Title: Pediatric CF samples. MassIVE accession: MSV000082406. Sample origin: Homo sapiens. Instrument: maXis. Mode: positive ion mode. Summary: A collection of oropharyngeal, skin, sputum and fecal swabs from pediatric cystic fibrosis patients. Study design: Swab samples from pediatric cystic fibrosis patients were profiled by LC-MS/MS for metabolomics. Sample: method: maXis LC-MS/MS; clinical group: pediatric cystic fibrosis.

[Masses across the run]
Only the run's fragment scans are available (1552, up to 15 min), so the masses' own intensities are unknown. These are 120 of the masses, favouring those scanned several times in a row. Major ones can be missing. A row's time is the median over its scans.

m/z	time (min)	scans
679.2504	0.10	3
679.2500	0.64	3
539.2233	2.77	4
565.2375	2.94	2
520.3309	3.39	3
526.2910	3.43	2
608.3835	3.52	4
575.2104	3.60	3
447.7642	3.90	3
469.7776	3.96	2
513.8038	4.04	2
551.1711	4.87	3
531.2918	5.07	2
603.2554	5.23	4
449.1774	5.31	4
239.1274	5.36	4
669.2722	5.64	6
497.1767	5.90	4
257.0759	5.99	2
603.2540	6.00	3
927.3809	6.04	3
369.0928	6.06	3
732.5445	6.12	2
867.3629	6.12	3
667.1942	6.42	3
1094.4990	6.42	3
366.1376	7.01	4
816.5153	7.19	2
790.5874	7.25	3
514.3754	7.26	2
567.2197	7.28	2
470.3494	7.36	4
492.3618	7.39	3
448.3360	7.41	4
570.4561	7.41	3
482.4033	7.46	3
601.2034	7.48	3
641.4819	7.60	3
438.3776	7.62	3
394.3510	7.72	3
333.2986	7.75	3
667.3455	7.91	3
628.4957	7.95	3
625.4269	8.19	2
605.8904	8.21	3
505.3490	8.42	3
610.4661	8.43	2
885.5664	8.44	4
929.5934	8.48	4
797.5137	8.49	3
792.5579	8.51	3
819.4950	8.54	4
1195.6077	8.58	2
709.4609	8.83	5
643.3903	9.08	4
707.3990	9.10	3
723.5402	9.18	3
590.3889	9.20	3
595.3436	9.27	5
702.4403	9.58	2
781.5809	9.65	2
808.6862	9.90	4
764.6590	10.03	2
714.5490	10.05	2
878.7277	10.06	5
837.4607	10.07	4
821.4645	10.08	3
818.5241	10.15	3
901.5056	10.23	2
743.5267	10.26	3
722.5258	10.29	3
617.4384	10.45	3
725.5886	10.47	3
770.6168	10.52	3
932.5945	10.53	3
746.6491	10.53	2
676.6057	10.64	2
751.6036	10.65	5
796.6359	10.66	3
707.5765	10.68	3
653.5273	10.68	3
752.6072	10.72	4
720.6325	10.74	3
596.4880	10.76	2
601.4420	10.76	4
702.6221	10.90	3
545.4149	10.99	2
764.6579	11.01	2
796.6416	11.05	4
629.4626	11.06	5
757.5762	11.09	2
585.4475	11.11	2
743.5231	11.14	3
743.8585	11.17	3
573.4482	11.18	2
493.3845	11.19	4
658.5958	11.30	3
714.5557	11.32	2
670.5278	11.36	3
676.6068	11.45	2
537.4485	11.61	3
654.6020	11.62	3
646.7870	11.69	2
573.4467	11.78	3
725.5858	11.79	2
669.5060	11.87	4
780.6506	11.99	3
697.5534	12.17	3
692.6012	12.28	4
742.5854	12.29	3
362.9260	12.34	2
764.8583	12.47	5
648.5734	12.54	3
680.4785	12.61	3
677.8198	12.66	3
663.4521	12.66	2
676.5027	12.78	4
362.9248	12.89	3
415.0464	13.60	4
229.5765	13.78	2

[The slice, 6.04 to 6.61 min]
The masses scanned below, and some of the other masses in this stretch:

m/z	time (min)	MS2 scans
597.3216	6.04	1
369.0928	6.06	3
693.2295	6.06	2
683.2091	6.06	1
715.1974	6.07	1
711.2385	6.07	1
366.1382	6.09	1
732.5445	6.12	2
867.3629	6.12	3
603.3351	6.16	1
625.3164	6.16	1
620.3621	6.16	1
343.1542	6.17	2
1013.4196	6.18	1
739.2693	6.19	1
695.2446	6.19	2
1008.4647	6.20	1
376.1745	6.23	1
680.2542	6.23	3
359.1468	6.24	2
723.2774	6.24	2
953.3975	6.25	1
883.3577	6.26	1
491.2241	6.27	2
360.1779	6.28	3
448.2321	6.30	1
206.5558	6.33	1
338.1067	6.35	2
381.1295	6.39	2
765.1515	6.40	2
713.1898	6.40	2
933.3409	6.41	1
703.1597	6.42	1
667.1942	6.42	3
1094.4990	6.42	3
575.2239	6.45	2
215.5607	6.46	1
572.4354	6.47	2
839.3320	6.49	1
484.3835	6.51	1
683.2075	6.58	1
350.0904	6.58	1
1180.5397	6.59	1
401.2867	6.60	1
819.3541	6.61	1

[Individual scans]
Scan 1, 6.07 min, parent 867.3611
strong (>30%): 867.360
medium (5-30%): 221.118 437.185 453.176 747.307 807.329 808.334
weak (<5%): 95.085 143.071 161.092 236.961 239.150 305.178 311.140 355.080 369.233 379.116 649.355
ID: Fragments with one fitting formula: 95.085 C7H11+.

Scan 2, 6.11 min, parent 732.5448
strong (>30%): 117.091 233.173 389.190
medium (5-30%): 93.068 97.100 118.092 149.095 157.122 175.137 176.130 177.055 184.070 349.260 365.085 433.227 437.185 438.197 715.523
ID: Ion formula probably C36H78NO13+.

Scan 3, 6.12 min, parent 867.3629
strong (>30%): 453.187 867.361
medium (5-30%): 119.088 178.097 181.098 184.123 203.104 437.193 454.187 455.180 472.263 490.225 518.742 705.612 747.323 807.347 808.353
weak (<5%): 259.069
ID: No confident match or formula.

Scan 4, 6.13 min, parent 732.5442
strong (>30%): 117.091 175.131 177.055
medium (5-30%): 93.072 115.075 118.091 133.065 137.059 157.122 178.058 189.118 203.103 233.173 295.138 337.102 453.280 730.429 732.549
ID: Ion formula probably C36H78NO13+. (p = 0.74).
Structure candidates for C36H74O13 [M+NH4]+, most likely first:
PPG (12), CC(O)COC(C)COC(C)COC(C)COC(C)COC(C)COC(C)COC(C)COC(C)COC(C)COC(C)COC(C)CO (43%)
OCCCOCCCOCCCOCCCOCCCOCCCOCCCOCCCOCCCOCCCOCCCOCCCO (4%)
other (53%)
Assigned peaks:
732.549 C36H78NO13+ precursor
295.138 C12H23O8+
233.173 C12H25O4+
177.055 C10H9O3+
157.122 C9H17O2+
137.059 C8H9O2+
133.065 C9H9O+
117.091 C6H13O2+
115.075 C6H11O2+

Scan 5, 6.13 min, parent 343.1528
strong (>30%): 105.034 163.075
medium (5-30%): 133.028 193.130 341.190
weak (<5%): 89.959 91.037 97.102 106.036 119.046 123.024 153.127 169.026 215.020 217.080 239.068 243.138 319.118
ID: [M+H]+ of C20H22O5; probably Di(propylene glycol) dibenzoate, CC(COCC(C)OC(=O)c1ccccc1)OC(=O)c1ccccc1 or a near isomer. (p = 0.83). Likely class: Benzene and substituted derivatives.
Structure candidates for C20H22O5 [M+H]+, most likely first:
Di(propylene glycol) dibenzoate, CC(COCC(C)OC(=O)c1ccccc1)OC(=O)c1ccccc1 (28%)
2-(2-benzoyloxypropoxy)propyl benzoate, CC(COC(=O)c1ccccc1)OCC(C)OC(=O)c1ccccc1 (15%)
3-(3-benzoyloxypropoxy)propyl benzoate, O=C(OCCCOCCCOC(=O)c1ccccc1)c1ccccc1 (11%)
2-(1-benzoyloxypropan-2-yloxy)propyl benzoate, CC(COC(=O)c1ccccc1)OC(C)COC(=O)c1ccccc1 (6%)
other (40%)
Assigned peaks:
163.075 C10H11O2+ (loss of C10H12O3)
153.127 C10H17O+ (loss of C10H6O4)
133.028 C8H5O2+
105.034 C7H5O+

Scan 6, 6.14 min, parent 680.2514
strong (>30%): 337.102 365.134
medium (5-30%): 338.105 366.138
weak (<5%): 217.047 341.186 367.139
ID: Tentative formulas, best first: C30H43NNaO15+ 0.38.

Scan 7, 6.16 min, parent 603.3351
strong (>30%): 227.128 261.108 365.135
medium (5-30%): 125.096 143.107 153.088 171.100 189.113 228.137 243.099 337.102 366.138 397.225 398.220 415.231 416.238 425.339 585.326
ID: Ion formula probably C30H51O12+. A better scan would help confirm this.

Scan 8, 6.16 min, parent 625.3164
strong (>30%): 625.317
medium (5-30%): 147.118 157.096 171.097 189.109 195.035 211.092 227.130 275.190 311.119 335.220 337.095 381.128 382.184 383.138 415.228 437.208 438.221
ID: Ion formula probably C30H50NaO12+. A better scan would help confirm this.

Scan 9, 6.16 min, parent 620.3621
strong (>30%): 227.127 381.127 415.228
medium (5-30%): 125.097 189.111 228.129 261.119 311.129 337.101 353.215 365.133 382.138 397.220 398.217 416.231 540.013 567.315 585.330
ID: Ion formula probably C30H54NO12+. (p = 0.83).
Assigned peaks:
567.315 C30H47O10+ (loss of 2 H2O + NH3)
398.217 C20H32NO7+
397.220 C21H33O7+
381.127 C14H23NO11+•
353.215 C16H33O8+
311.129 C22H17NO+•
227.127 C12H19O4+

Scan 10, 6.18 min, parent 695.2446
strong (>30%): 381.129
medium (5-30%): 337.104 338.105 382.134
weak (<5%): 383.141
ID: Tentative formulas, best first: C38H40NaO11+ 0.24.

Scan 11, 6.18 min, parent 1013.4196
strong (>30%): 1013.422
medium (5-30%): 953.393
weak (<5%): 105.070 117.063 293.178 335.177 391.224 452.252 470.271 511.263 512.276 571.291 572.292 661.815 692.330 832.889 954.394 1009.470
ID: Ion formula probably C46H70NaO23+. A better scan would help confirm this. (p = 0.69).
Assigned peaks:
1013.422 C46H70NaO23+ precursor
953.393 C44H66NaO21+ (loss of C2H4O2)
572.292 C30H45NaO9+•
512.276 C30H40O7+•
105.070 C8H9+

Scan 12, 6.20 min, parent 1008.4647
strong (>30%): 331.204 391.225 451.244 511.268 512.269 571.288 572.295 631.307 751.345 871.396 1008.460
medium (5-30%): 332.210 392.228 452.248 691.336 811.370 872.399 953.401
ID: Ion formula probably C46H74NO23+. This ion alone may not settle the call. (p = 0.67).
Assigned peaks:
1008.460 C46H74NO23+ precursor
872.399 C42H64O19+•
811.370 C40H59O17+ (loss of C6H15NO6)
691.336 C29H55O18+
631.307 C34H47O11+
572.295 C32H44O9+•
571.288 C32H43O9+
511.268 C30H39O7+
391.225 C26H31O3+
331.204 C24H27O+

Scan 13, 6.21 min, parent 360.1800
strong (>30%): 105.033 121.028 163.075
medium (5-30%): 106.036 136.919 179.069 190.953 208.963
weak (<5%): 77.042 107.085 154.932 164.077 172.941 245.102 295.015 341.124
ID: Tentatively Di(propylene glycol) dibenzoate, CC(COCC(C)OC(=O)c1ccccc1)OC(=O)c1ccccc1 or a related isomer (C20H22O5, [M+NH4]+). (p = 0.57).
Structure candidates for C20H22O5 [M+NH4]+, most likely first:
Di(propylene glycol) dibenzoate, CC(COCC(C)OC(=O)c1ccccc1)OC(=O)c1ccccc1 (18%)
2-(2-benzoyloxypropoxy)propyl benzoate, CC(COC(=O)c1ccccc1)OCC(C)OC(=O)c1ccccc1 (16%)
3-(3-benzoyloxypropoxy)propyl benzoate, O=C(OCCCOCCCOC(=O)c1ccccc1)c1ccccc1 (4%)
other (62%)
Assigned peaks:
179.069 C10H11O3+ (loss of C10H15NO2)
163.075 C10H11O2+ (loss of C10H15NO3)
121.028 C7H5O2+
105.033 C7H5O+

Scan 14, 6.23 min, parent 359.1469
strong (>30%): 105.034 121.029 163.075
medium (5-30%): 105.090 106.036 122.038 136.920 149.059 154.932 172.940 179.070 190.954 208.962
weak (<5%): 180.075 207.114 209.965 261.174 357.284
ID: C20H23O6+; most likely C20H22O6 as [M+H]+. No structure assigned. A better scan would help confirm this. (p = 0.79).
Assigned peaks:
179.070 C10H11O3+ (loss of C10H12O3)
163.075 C10H11O2+ (loss of C10H12O4)
149.059 C9H9O2+
121.029 C7H5O2+
105.090 C5H13O2+
105.034 C7H5O+

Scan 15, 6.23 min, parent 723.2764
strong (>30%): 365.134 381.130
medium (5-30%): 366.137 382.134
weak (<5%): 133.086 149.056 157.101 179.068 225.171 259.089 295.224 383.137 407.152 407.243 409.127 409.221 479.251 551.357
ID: Ion formula probably C40H44NaO11+. A better scan would help confirm this. (p = 0.77).
Assigned peaks:
381.130 C20H22NaO6+
365.134 C20H22NaO5+

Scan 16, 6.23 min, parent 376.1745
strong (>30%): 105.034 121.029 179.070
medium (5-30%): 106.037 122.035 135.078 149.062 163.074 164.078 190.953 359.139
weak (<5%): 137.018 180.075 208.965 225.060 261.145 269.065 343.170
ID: Elutes with scan 14, and the two masses fit one molecule, C20H22O6, as [M+H]+ there and [M+NH4]+ here. The ion is then C20H26NO6+.
Assigned peaks:
179.070 C10H11O3+ (loss of C10H15NO3)
163.074 C10H11O2+
121.029 C7H5O2+
105.034 C7H5O+

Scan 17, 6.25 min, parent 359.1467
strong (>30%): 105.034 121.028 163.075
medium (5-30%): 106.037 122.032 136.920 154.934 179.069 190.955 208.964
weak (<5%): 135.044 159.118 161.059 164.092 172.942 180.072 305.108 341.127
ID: C20H23O6+; most likely C20H22O6 as [M+H]+. No structure assigned. A better scan would help confirm this. (p = 0.79).
Assigned peaks:
163.075 C10H11O2+ (loss of C10H12O4)
121.028 C7H5O2+
105.034 C7H5O+

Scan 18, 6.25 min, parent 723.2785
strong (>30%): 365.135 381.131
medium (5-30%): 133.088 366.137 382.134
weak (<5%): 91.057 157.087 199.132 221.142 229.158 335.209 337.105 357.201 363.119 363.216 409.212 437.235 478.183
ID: Ion formula probably C40H44NaO11+. A better scan would help confirm this. (p = 0.75).
Assigned peaks:
409.212 C27H30NaO2+
365.135 C20H22NaO5+
363.216 C21H31O5+
363.119 C20H20NaO5+

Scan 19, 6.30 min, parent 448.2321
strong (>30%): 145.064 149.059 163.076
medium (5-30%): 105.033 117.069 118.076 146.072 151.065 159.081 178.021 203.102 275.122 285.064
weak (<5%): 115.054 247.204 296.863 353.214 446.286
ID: Ion formula probably C24H34NO7+. This ion alone may not settle the call. (p = 0.59).
Assigned peaks:
247.204 C17H27O+
163.076 C10H11O2+
149.059 C9H9O2+
146.072 C10H10O+•
145.064 C10H9O+
117.069 C9H9+
115.054 C9H7+
105.033 C7H5O+

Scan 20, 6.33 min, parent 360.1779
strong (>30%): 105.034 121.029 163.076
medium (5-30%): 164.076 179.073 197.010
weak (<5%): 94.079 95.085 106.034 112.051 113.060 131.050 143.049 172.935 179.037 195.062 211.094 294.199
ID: Tentatively Di(propylene glycol) dibenzoate, CC(COCC(C)OC(=O)c1ccccc1)OC(=O)c1ccccc1 or a related isomer (C20H22O5, [M+NH4]+). (p = 0.55).
Structure candidates for C20H22O5 [M+NH4]+, most likely first:
Di(propylene glycol) dibenzoate, CC(COCC(C)OC(=O)c1ccccc1)OC(=O)c1ccccc1 (17%)
2-(2-benzoyloxypropoxy)propyl benzoate, CC(COC(=O)c1ccccc1)OCC(C)OC(=O)c1ccccc1 (16%)
3-(3-benzoyloxypropoxy)propyl benzoate, O=C(OCCCOCCCOC(=O)c1ccccc1)c1ccccc1 (4%)
other (63%)
Assigned peaks:
179.073 C13H9N+•
163.076 C10H11O2+ (loss of C10H15NO3)
121.029 C7H5O2+
105.034 C7H5O+

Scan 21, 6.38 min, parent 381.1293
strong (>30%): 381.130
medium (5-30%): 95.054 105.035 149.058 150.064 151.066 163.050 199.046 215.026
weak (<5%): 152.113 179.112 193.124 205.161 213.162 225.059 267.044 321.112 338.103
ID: Ion formula probably C20H22NaO6+. A better scan would help confirm this.

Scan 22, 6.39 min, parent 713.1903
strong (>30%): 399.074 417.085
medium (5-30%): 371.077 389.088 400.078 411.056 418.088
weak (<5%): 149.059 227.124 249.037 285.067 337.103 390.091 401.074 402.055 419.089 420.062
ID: Tentative formulas, best first: C23H41N2O21S+ 0.39.

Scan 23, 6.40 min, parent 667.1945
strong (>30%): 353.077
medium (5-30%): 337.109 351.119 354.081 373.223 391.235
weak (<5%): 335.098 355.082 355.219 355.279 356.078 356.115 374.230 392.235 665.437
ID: Tentative formulas, best first: C29H35N2O16+ 0.20.

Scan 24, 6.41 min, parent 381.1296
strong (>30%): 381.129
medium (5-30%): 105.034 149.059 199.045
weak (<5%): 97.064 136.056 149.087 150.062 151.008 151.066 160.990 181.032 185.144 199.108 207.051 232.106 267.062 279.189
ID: The ion is C20H22NaO6+. A better scan would help confirm this.

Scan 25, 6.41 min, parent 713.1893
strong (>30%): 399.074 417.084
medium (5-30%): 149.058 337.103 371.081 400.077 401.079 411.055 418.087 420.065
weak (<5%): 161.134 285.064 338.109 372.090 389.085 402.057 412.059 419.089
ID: Tentative formulas, best first: C23H41N2O21S+ 0.14.

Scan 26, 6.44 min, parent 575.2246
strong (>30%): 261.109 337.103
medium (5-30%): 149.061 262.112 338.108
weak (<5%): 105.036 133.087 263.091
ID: Ion formula probably C31H36NaO9+. (p = 0.60).
Assigned peaks:
337.103 C18H18NaO5+
261.109 C13H18NaO4+

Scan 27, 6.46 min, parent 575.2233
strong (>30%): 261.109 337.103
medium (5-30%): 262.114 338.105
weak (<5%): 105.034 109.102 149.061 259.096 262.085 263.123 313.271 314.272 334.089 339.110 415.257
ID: Ion formula probably C31H36NaO9+. (p = 0.60).
Assigned peaks:
337.103 C18H18NaO5+
261.109 C13H18NaO4+

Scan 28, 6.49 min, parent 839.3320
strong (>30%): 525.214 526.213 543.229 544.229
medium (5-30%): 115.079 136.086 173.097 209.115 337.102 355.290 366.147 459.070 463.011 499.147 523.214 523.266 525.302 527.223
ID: Fragments with one fitting formula: 136.086 C7H10N3+.

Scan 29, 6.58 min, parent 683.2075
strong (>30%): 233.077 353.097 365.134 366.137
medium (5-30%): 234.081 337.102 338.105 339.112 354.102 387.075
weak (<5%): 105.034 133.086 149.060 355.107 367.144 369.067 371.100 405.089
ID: Ion formula probably C36H36NaO12+. This ion alone may not settle the call. (p = 0.53).
Assigned peaks:
365.134 C20H22NaO5+
353.097 C18H18NaO6+
337.102 C18H18NaO5+
233.077 C11H14NaO4+

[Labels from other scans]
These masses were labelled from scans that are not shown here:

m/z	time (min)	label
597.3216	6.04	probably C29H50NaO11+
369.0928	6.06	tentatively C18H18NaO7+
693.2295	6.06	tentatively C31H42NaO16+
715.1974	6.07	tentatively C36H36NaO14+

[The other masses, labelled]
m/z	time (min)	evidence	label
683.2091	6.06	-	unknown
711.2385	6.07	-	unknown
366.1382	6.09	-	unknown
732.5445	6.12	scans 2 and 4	tentatively C36H78NO13+
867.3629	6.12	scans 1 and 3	unknown
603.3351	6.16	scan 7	tentatively C30H51O12+
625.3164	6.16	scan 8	tentatively C30H50NaO12+
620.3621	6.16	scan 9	tentatively C30H54NO12+
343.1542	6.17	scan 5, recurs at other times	likely Di(propylene glycol) dibenzoate or an isomer, C20H22O5 [M+H]+, usually a lab contaminant (perhaps background, or a peak's tail)
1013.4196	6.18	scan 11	tentatively C46H70NaO23+
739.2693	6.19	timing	probably [2M+Na]+ of the molecule that gives 359.1468 (C20H22O6)
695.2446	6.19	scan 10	unknown
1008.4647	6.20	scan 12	tentatively C46H74NO23+
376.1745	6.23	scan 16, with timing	probably [M+NH4]+ of the molecule that gives 359.1468 (C20H22O6)
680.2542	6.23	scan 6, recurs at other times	unknown (perhaps background, or a peak's tail)
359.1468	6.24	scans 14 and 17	probably C20H22O6 [M+H]+
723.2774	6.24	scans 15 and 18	tentatively C40H44NaO11+
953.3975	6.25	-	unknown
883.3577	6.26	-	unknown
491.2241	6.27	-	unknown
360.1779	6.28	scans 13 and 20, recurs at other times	tentatively Di(propylene glycol) dibenzoate or an isomer, C20H22O5 [M+NH4]+, usually a lab contaminant (perhaps background, or a peak's tail)
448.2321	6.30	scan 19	tentatively C24H34NO7+
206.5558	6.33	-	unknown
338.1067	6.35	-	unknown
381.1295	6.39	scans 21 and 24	tentatively C20H22NaO6+
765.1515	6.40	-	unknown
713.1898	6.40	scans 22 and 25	unknown
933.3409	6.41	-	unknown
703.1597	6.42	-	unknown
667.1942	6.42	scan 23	unknown
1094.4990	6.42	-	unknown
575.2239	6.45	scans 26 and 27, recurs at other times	tentatively C31H36NaO9+ (perhaps background, or a peak's tail)
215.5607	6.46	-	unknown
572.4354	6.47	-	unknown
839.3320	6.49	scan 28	unknown
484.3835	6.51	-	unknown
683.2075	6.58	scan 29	tentatively C36H36NaO12+
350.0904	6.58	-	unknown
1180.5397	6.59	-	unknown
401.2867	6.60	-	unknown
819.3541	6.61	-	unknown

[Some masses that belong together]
- At 6.24 min, 3 masses probably come from one molecule, C20H22O6: 359.1468 [M+H]+, 376.1745 [M+NH4]+ and 739.2693 [2M+Na]+.